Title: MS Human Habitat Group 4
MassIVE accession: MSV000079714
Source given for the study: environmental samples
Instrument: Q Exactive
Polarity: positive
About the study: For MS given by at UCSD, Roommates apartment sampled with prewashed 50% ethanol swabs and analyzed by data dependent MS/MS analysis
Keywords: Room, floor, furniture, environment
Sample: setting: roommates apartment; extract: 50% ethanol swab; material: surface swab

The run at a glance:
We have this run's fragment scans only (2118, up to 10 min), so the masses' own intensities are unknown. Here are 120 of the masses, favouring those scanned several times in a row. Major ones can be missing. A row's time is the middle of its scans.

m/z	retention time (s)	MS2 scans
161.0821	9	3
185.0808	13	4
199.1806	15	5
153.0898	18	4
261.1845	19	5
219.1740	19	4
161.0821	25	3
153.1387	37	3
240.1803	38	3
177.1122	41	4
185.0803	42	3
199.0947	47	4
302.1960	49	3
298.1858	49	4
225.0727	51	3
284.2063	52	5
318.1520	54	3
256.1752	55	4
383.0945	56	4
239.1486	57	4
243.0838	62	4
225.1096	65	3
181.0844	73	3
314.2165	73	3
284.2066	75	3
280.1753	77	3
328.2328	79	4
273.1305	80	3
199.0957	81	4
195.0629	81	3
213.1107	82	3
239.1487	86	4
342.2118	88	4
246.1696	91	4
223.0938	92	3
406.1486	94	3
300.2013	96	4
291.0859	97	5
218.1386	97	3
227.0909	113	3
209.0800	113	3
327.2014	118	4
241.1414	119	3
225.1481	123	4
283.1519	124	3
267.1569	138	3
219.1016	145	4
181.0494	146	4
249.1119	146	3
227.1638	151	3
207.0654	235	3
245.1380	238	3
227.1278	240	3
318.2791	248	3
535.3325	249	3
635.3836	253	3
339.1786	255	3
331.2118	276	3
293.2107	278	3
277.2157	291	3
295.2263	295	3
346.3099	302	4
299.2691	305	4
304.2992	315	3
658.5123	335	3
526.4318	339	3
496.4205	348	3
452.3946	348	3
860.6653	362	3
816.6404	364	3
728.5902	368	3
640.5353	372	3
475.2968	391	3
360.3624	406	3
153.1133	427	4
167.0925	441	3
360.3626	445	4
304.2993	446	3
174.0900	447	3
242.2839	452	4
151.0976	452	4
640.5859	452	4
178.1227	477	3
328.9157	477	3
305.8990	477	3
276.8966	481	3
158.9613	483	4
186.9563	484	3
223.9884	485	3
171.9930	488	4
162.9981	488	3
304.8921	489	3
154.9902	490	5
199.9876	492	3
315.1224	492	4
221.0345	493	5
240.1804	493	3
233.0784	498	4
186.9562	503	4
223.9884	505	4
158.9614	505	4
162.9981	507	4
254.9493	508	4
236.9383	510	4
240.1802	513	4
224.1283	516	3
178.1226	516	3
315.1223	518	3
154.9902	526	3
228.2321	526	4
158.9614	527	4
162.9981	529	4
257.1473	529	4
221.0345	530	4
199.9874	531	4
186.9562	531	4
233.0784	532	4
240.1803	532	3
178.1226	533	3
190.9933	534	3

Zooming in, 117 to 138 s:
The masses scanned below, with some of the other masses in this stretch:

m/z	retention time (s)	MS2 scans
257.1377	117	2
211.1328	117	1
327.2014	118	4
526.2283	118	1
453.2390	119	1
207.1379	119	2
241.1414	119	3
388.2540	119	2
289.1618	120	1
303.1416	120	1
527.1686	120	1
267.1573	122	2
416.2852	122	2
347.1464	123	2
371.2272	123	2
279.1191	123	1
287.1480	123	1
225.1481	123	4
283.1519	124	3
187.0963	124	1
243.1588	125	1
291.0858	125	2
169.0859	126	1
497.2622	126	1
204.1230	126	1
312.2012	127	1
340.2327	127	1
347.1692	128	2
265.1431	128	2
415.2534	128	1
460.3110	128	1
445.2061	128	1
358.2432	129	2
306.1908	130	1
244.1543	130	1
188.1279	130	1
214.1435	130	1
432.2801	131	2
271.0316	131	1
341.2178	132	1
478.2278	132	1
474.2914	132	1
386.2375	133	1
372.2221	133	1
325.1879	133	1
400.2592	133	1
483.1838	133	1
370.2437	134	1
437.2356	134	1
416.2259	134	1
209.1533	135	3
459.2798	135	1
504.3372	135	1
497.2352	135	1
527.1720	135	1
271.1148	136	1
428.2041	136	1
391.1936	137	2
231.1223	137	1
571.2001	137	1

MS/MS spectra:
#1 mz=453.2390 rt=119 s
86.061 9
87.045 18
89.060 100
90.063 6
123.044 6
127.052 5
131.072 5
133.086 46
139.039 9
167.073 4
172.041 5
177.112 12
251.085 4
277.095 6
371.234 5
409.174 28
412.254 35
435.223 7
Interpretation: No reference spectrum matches. No confident formula. Small ions: 123.044 C7H7O2+, 89.060 C4H9O2+, 87.045 C4H7O2+. Commonly read as 89.060 (polyethylene glycol unit), though other structures fit.

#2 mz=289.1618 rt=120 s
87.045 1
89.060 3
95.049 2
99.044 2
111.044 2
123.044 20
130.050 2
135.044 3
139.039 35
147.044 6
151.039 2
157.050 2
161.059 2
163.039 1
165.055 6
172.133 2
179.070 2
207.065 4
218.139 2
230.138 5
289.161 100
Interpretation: Composition C12H26NaO6+; not identified further. Another ion of the same compound would help confirm this.

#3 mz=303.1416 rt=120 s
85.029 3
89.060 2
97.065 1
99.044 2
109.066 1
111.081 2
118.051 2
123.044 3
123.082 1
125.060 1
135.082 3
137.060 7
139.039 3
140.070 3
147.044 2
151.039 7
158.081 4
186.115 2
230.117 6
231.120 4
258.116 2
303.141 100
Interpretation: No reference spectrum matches. No confident formula. Small ions: 111.081 C7H11O+, 99.044 C5H7O2+, 97.065 C6H9O+, 89.060 C4H9O2+, 85.029 C4H5O2+. Commonly read as 89.060 (polyethylene glycol unit), though other structures fit.

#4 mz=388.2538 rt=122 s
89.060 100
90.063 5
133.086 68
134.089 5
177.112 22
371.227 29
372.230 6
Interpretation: C16H34O9, seen as [M+NH4]+; assigned to Octaethylene glycol, OCCOCCOCCOCCOCCOCCOCCOCCO. Estimated probability 0.91.
Ranked candidates for C16H34O9 [M+NH4]+:
  91% Octaethylene glycol, OCCOCCOCCOCCOCCOCCOCCOCCO
  9% not listed
Peak assignments:
  371.227: C16H35O9+
  177.112: C8H17O4+ (*CCOCCOCCOCCO)
  89.060: C4H9O2+ (*CCOCCO)

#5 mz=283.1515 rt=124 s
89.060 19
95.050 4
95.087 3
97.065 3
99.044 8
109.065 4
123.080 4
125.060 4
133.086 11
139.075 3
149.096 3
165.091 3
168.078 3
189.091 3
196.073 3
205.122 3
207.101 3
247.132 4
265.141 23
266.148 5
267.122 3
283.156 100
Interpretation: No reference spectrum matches. Candidate ion formulas, none certain: C13H24NaO5+ 0.18. Mass differences fit H2O to 265.141, 2 H2O to 247.132. Small ions: 99.044 C5H7O2+, 97.065 C6H9O+, 89.060 C4H9O2+. Commonly read as 89.060 (polyethylene glycol unit), though other structures fit.

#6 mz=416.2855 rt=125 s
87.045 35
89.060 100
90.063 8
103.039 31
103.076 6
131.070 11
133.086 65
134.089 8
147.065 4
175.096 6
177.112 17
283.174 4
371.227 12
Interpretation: Likely formula C18H38O9 ([M+NH4]+, ion C18H42NO9+). Estimated probability 0.76.
Peak assignments:
  371.227: C16H35O9+
  283.174: C12H27O7+
  177.112: C8H17O4+
  175.096: C8H15O4+
  147.065: C6H11O4+
  131.070: C6H11O3+
  103.076: C5H11O2+
  103.039: C4H7O3+
  89.060: C4H9O2+
  87.045: C4H7O2+

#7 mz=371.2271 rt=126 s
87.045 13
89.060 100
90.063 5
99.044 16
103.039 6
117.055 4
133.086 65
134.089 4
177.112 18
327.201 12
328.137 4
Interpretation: Comes out with scan 4, and together they fit one molecule, C16H34O9, as [M+NH4]+ there and [M+H]+ here. [M+H]+ of C16H34O9, probably Octaethylene glycol, OCCOCCOCCOCCOCCOCCOCCOCCO. Estimated probability 0.89.
Ranked candidates for C16H34O9 [M+H]+:
  89% Octaethylene glycol, OCCOCCOCCOCCOCCOCCOCCOCCO
  11% not listed
Peak assignments:
  327.201: C14H31O8+
  177.112: C8H17O4+ (*CCOCCOCCOCCO)
  117.055: C5H9O3+
  103.039: C4H7O3+
  99.044: C5H7O2+
  89.060: C4H9O2+ (*CCOCCO)
  87.045: C4H7O2+

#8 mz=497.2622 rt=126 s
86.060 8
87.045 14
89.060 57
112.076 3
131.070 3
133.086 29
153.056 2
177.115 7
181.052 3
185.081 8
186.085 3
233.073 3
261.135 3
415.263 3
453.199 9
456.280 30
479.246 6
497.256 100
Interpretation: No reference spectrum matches. No confident formula. Small ions: 112.076 C6H10NO+, 89.060 C4H9O2+, 87.045 C4H7O2+, 86.060 C4H8NO+. Commonly read as 89.060 (polyethylene glycol unit), though other structures fit.

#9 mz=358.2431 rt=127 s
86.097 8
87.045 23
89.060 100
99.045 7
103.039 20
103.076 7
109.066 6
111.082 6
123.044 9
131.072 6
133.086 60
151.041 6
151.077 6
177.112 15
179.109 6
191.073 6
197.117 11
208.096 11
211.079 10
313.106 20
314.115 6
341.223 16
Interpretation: Ion formula probably C15H36NO8+. Another ion of the same compound would help confirm this. Estimated probability 0.74.
Peak assignments:
  177.112: C8H17O4+
  123.044: C7H7O2+
  103.076: C5H11O2+
  103.039: C4H7O3+
  99.045: C5H7O2+
  89.060: C4H9O2+
  87.045: C4H7O2+
  86.097: C5H12N+

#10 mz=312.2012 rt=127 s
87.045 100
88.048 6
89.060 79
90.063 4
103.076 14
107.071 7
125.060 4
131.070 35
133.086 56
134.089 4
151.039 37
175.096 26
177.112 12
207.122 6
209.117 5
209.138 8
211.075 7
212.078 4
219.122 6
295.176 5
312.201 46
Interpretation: Likely formula C13H26O7 ([M+NH4]+, ion C13H30NO7+). Estimated probability 0.78.
Ranked candidates for C13H26O7 [M+NH4]+:
  29% COCCOCCOCCOCCOCCC(=O)OC
  4% OCCOCCOCCOCCOCCOCC1CO1
  4% COCCOCCOCCOCCOCCOCC=O
  63% not listed
Peak assignments:
  312.201: C13H30NO7+ precursor
  295.176: C13H27O7+
  219.122: C10H19O5+
  209.138: C9H21O5+
  209.117: C12H17O3+
  207.122: C9H19O5+
  177.112: C8H17O4+
  151.039: C8H7O3+
  131.070: C6H11O3+
  125.060: C7H9O2+
  107.071: C4H11O3+
  103.076: C5H11O2+
  89.060: C4H9O2+
  87.045: C4H7O2+

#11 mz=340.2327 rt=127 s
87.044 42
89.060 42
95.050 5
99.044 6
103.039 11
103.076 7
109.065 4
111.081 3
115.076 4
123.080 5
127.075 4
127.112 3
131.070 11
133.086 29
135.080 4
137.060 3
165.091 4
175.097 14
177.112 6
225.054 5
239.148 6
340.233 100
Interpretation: Likely formula C15H30O7 ([M+NH4]+, ion C15H34NO7+). Estimated probability 0.89.
Peak assignments:
  340.233: C15H34NO7+ precursor
  239.148: C10H23O6+
  177.112: C8H17O4+
  175.097: C8H15O4+
  165.091: C10H13O2+
  137.060: C8H9O2+
  135.080: C9H11O+
  131.070: C6H11O3+
  127.112: C8H15O+
  127.075: C7H11O2+
  123.080: C8H11O+
  115.076: C6H11O2+
  111.081: C7H11O+
  109.065: C7H9O+
  103.076: C5H11O2+
  103.039: C4H7O3+
  99.044: C5H7O2+
  95.050: C6H7O+
  89.060: C4H9O2+
  87.044: C4H7O2+

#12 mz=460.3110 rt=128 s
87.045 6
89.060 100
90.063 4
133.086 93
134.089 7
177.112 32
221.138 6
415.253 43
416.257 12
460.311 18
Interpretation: Tentatively PEG-10EO, CCOCCOCCOCCOCCOCCOCCOCCOCCOCCO (C20H42O10, [M+NH4]+). Estimated probability 0.55.
Ranked candidates for C20H42O10 [M+NH4]+:
  55% PEG-10EO, CCOCCOCCOCCOCCOCCOCCOCCOCCOCCO
  45% not listed
Peak assignments:
  460.311: C20H46NO10+ precursor
  415.253: C18H39O10+
  221.138: C10H21O5+
  177.112: C8H17O4+
  89.060: C4H9O2+
  87.045: C4H7O2+

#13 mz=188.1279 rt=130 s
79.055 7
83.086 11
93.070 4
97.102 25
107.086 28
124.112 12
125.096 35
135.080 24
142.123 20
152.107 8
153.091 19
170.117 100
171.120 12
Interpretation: Tentatively 9-amino-9-oxononanoic acid, NC(=O)CCCCCCCC(=O)O (C9H17NO3, [M+H]+). Estimated probability 0.53.
Ranked candidates for C9H17NO3 [M+H]+:
  53% 9-amino-9-oxononanoic acid, NC(=O)CCCCCCCC(=O)O
  7% 8-amino-7-oxononanoic acid, CC(N)C(=O)CCCCCC(=O)O
  5% 8-amino-2-methyl-8-oxooctanoic acid, CC(CCCCCC(N)=O)C(=O)O
  35% not listed
Peak assignments:
  170.117: C9H16NO2+
  153.091: C9H13O2+
  152.107: C9H14NO+
  142.123: C8H16NO+
  135.080: C9H11O+
  125.096: C8H13O+
  124.112: C8H14N+
  107.086: C8H11+
  97.102: C7H13+
  93.070: C7H9+
  83.086: C6H11+
  79.055: C6H7+

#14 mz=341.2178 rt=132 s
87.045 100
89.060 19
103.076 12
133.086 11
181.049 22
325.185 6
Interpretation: Ion formula probably C15H33O8+. Estimated probability 0.51.
Ranked candidates for C15H32O8 [M+H]+:
  34% COCCOCCOCCOCCOCCOCCOCCO
  66% not listed
Peak assignments:
  325.185: C14H29O8+
  103.076: C5H11O2+
  89.060: C4H9O2+
  87.045: C4H7O2+

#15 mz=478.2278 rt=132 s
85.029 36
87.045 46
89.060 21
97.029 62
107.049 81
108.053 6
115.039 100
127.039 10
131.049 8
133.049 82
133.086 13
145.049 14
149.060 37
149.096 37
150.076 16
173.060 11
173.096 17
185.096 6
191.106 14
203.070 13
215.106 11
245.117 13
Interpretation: [M+NH4]+ of C21H32O11; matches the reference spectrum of CC(CCc1ccc(O)cc1)OC1OC(COC2OCC(O)(CO)C2O)C(O)C(O)C1O. Regioisomers cannot be ruled out by MS2.
Peak assignments:
  245.117: C15H17O3+
  215.106: C14H15O2+
  203.070: C12H11O3+
  191.106: C12H15O2+
  185.096: C13H13O+
  173.096: C12H13O+
  173.060: C11H9O2+
  150.076: C5H12NO4+
  149.096: C10H13O+
  149.060: C9H9O2+
  145.049: C6H9O4+
  133.049: C5H9O4+
  131.049: C9H7O+
  127.039: C6H7O3+
  115.039: C5H7O3+
  107.049: C7H7O+
  97.029: C5H5O2+
  87.045: C4H7O2+
  85.029: C4H5O2+

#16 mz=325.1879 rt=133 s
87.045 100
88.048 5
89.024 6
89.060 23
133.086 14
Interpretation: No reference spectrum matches. No confident formula. Small ions: 89.060 C4H9O2+, 89.024 C3H5O3+, 87.045 C4H7O2+. Commonly read as 89.060 (polyethylene glycol unit), though other structures fit.

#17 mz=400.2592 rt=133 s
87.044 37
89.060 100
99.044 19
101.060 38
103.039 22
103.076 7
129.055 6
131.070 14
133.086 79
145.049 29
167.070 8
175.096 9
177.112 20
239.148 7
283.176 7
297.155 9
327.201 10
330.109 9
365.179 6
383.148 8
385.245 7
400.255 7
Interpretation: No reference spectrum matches. No confident formula. Small ions: 103.076 C5H11O2+, 103.039 C4H7O3+, 101.060 C5H9O2+, 99.044 C5H7O2+, 89.060 C4H9O2+, 87.044 C4H7O2+. Commonly read as 89.060 (polyethylene glycol unit), though other structures fit.

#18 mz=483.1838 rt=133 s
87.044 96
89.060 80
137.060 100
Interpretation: Appears at about the same time as scan 15, and together they fit one molecule, C21H32O11, as [M+NH4]+ there and [M+Na]+ here. That would make the ion C21H32NaO11+.
Peak assignments:
  137.060: C8H9O2+
  89.060: C4H9O2+
  87.044: C4H7O2+

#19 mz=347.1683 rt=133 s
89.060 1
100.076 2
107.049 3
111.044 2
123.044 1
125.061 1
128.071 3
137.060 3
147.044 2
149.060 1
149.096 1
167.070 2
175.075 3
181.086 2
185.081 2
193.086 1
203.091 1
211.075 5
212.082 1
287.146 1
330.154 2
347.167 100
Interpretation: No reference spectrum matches. No confident formula. Small ions: 123.044 C7H7O2+, 111.044 C6H7O2+, 107.049 C7H7O+, 100.076 C5H10NO+, 89.060 C4H9O2+. Commonly read as 89.060 (polyethylene glycol unit), though other structures fit.

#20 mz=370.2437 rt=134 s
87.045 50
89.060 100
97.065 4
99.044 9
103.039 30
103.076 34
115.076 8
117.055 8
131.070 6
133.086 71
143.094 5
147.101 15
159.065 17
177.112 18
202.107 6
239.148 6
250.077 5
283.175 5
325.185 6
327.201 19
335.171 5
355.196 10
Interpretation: Likely formula C16H32O8 ([M+NH4]+, ion C16H36NO8+). Estimated probability 0.78.
Peak assignments:
  327.201: C14H31O8+
  325.185: C14H29O8+
  283.175: C12H27O7+
  239.148: C10H23O6+
  202.107: C9H16NO4+
  177.112: C8H17O4+
  159.065: C7H11O4+
  147.101: C7H15O3+
  131.070: C6H11O3+
  117.055: C5H9O3+
  115.076: C6H11O2+
  103.076: C5H11O2+
  103.039: C4H7O3+
  99.044: C5H7O2+
  97.065: C6H9O+
  89.060: C4H9O2+
  87.045: C4H7O2+

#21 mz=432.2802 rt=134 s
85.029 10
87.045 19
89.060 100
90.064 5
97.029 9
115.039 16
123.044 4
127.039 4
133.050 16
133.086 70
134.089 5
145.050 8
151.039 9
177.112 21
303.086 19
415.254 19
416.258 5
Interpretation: [M+NH4]+ of C18H38O10, probably Nonaethylene glycol, OCCOCCOCCOCCOCCOCCOCCOCCOCCO. Estimated probability 0.84.
Ranked candidates for C18H38O10 [M+NH4]+:
  84% Nonaethylene glycol, OCCOCCOCCOCCOCCOCCOCCOCCOCCO
  16% not listed
Peak assignments:
  415.254: C18H39O10+
  177.112: C8H17O4+ (*CCOCCOCCOCCO)
  151.039: C8H7O3+
  145.050: C6H9O4+
  133.050: C5H9O4+
  127.039: C6H7O3+
  123.044: C7H7O2+
  115.039: C5H7O3+
  97.029: C5H5O2+
  89.060: C4H9O2+ (*CCOCCO)
  87.045: C4H7O2+
  85.029: C4H5O2+

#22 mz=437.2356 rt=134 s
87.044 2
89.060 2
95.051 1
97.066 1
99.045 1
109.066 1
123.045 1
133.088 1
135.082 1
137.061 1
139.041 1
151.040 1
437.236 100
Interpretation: Comes out with scan 21, and the two masses fit one molecule, C18H38O10, as [M+NH4]+ there and [M+Na]+ here. So this ion is probably C18H38NaO10+.

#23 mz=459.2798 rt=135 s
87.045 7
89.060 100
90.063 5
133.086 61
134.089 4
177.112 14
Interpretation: C20H42O11, [M+H]+: decaethylene glycol or an isomer (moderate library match). OCCOCCOCCOCCOCCOCCOCCOCCOCCOCCO.
Peak assignments:
  177.112: C8H17O4+
  89.060: C4H9O2+
  87.045: C4H7O2+

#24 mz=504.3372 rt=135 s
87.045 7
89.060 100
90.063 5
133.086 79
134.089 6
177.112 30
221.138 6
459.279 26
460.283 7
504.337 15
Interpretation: Tentatively CCOCCOCCOCCOCCOCCOCCOCCOCCOCCOCCO (C22H46O11, [M+NH4]+). Estimated probability 0.64.
Ranked candidates for C22H46O11 [M+NH4]+:
  64% CCOCCOCCOCCOCCOCCOCCOCCOCCOCCOCCO
  3% OCCOCCOCCOCCOCCCCOCCOCCOCCOCCOCCO
  33% not listed
Peak assignments:
  504.337: C22H50NO11+ precursor
  459.279: C20H43O11+
  221.138: C10H21O5+
  177.112: C8H17O4+
  89.060: C4H9O2+
  87.045: C4H7O2+

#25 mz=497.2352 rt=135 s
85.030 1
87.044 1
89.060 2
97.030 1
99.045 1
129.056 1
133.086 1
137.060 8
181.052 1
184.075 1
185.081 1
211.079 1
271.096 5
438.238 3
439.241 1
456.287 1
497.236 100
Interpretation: Appears at about the same time as scan 23, and together they fit one molecule, C20H42O11, as [M+H]+ there and [M+K]+ here. Going by this scan only: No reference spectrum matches. No confident formula. Small ions: 89.060 C4H9O2+, 87.044 C4H7O2+. Commonly read as 89.060 (polyethylene glycol unit), though other structures fit.

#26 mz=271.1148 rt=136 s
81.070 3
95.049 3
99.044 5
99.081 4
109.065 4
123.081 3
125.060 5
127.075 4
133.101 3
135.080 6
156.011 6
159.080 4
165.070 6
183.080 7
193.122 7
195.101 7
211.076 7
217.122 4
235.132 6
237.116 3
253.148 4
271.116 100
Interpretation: Ion formula probably C11H20NaO6+. The call may need more than this one scan.

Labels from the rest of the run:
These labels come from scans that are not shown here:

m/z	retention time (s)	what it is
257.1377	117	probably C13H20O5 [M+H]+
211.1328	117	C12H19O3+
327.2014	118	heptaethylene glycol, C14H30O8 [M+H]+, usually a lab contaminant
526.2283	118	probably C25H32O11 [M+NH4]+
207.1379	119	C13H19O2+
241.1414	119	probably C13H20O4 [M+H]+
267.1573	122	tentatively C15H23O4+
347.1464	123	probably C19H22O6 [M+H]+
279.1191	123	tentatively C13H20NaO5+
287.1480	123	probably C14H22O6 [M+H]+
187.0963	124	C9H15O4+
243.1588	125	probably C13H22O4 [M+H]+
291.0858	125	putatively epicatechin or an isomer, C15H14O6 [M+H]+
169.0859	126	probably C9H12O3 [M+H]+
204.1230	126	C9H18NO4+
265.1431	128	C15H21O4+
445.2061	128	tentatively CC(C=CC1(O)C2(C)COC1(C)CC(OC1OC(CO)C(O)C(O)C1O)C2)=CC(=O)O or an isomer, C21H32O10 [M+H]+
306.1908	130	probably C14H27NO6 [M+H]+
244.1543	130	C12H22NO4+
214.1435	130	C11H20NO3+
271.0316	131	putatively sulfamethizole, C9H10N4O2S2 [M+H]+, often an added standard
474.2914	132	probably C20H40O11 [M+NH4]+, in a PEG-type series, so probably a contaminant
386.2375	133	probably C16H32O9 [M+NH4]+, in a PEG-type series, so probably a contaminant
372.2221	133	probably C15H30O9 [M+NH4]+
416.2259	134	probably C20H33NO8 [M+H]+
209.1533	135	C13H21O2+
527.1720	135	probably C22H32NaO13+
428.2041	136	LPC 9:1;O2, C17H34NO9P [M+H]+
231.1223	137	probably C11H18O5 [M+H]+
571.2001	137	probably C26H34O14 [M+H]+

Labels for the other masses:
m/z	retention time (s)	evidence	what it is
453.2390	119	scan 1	unknown
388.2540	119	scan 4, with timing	probably [M+NH4]+ of the molecule that gives 371.2272 (likely Octaethylene glycol), usually a lab contaminant
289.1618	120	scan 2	probably C12H26NaO6+
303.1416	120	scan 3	unknown
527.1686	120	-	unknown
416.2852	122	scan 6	probably C18H38O9 [M+NH4]+, in a PEG-type series, so probably a contaminant
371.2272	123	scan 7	likely Octaethylene glycol, C16H34O9 [M+H]+, usually a lab contaminant
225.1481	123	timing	probably [M+H-H2O]+ of the molecule that gives 243.1588 (C13H22O4)
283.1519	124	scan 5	unknown
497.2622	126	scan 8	unknown
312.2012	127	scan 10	probably C13H26O7 [M+NH4]+
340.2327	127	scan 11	probably C15H30O7 [M+NH4]+
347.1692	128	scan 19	unknown
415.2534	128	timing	probably [M+H]+ of the molecule that gives 432.2801 (likely Nonaethylene glycol), usually a lab contaminant
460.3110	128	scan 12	tentatively PEG-10EO, C20H42O10 [M+NH4]+, usually a lab contaminant
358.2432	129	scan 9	tentatively C15H36NO8+, in a PEG-type series, so probably a contaminant
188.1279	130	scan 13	tentatively 9-amino-9-oxononanoic acid, C9H17NO3 [M+H]+
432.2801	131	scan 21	likely Nonaethylene glycol, C18H38O10 [M+NH4]+, usually a lab contaminant
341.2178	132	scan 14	tentatively C15H33O8+
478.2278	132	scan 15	putatively CC(CCc1ccc(O)cc1)OC1OC(COC2OCC(O)(CO)C2O)C(O)C(O)C1O or an isomer, C21H32O11 [M+NH4]+
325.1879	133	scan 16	unknown
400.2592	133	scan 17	unknown
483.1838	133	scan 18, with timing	probably [M+Na]+ of the molecule that gives 478.2278 (C21H32O11)
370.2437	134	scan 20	probably C16H32O8 [M+NH4]+
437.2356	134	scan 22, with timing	probably [M+Na]+ of the molecule that gives 432.2801 (likely Nonaethylene glycol), usually a lab contaminant
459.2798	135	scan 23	tentatively decaethylene glycol or an isomer, C20H42O11 [M+H]+, usually a lab contaminant
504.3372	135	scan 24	tentatively CCOCCOCCOCCOCCOCCOCCOCCOCCOCCOCCO, C22H46O11 [M+NH4]+, usually a lab contaminant
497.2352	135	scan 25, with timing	probably [M+K]+ of the molecule that gives 459.2798 (tentatively decaethylene glycol or an isomer), usually a lab contaminant
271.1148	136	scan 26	tentatively C11H20NaO6+
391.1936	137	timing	probably [M+Na]+ of the molecule that gives 386.2375 (C16H32O9), in a PEG-type series, so probably a contaminant

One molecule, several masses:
- At 123 s, 2 masses probably come from one molecule, likely Octaethylene glycol (C16H34O9), usually a lab contaminant: 371.2272 [M+H]+ and 388.2540 [M+NH4]+.
- At 125 s, 2 masses probably come from one molecule, C13H22O4: 243.1588 [M+H]+ and 225.1481 [M+H-H2O]+.
- At 131 s, 3 masses probably come from one molecule, likely Nonaethylene glycol (C18H38O10), usually a lab contaminant: 432.2801 [M+NH4]+, 415.2534 [M+H]+ and 437.2356 [M+Na]+.
- At 132 s, 2 masses probably come from one molecule, putatively CC(CCc1ccc(O)cc1)OC1OC(COC2OCC(O)(CO)C2O)C(O)C(O)C1O or an isomer (C21H32O11): 478.2278 [M+NH4]+ and 483.1838 [M+Na]+.
- At 133 s, 2 masses probably come from one molecule, C16H32O9, in a PEG-type series, so probably a contaminant: 386.2375 [M+NH4]+ and 391.1936 [M+Na]+.
- At 135 s, 2 masses probably come from one molecule, tentatively decaethylene glycol or an isomer (C20H42O11), usually a lab contaminant: 459.2798 [M+H]+ and 497.2352 [M+K]+.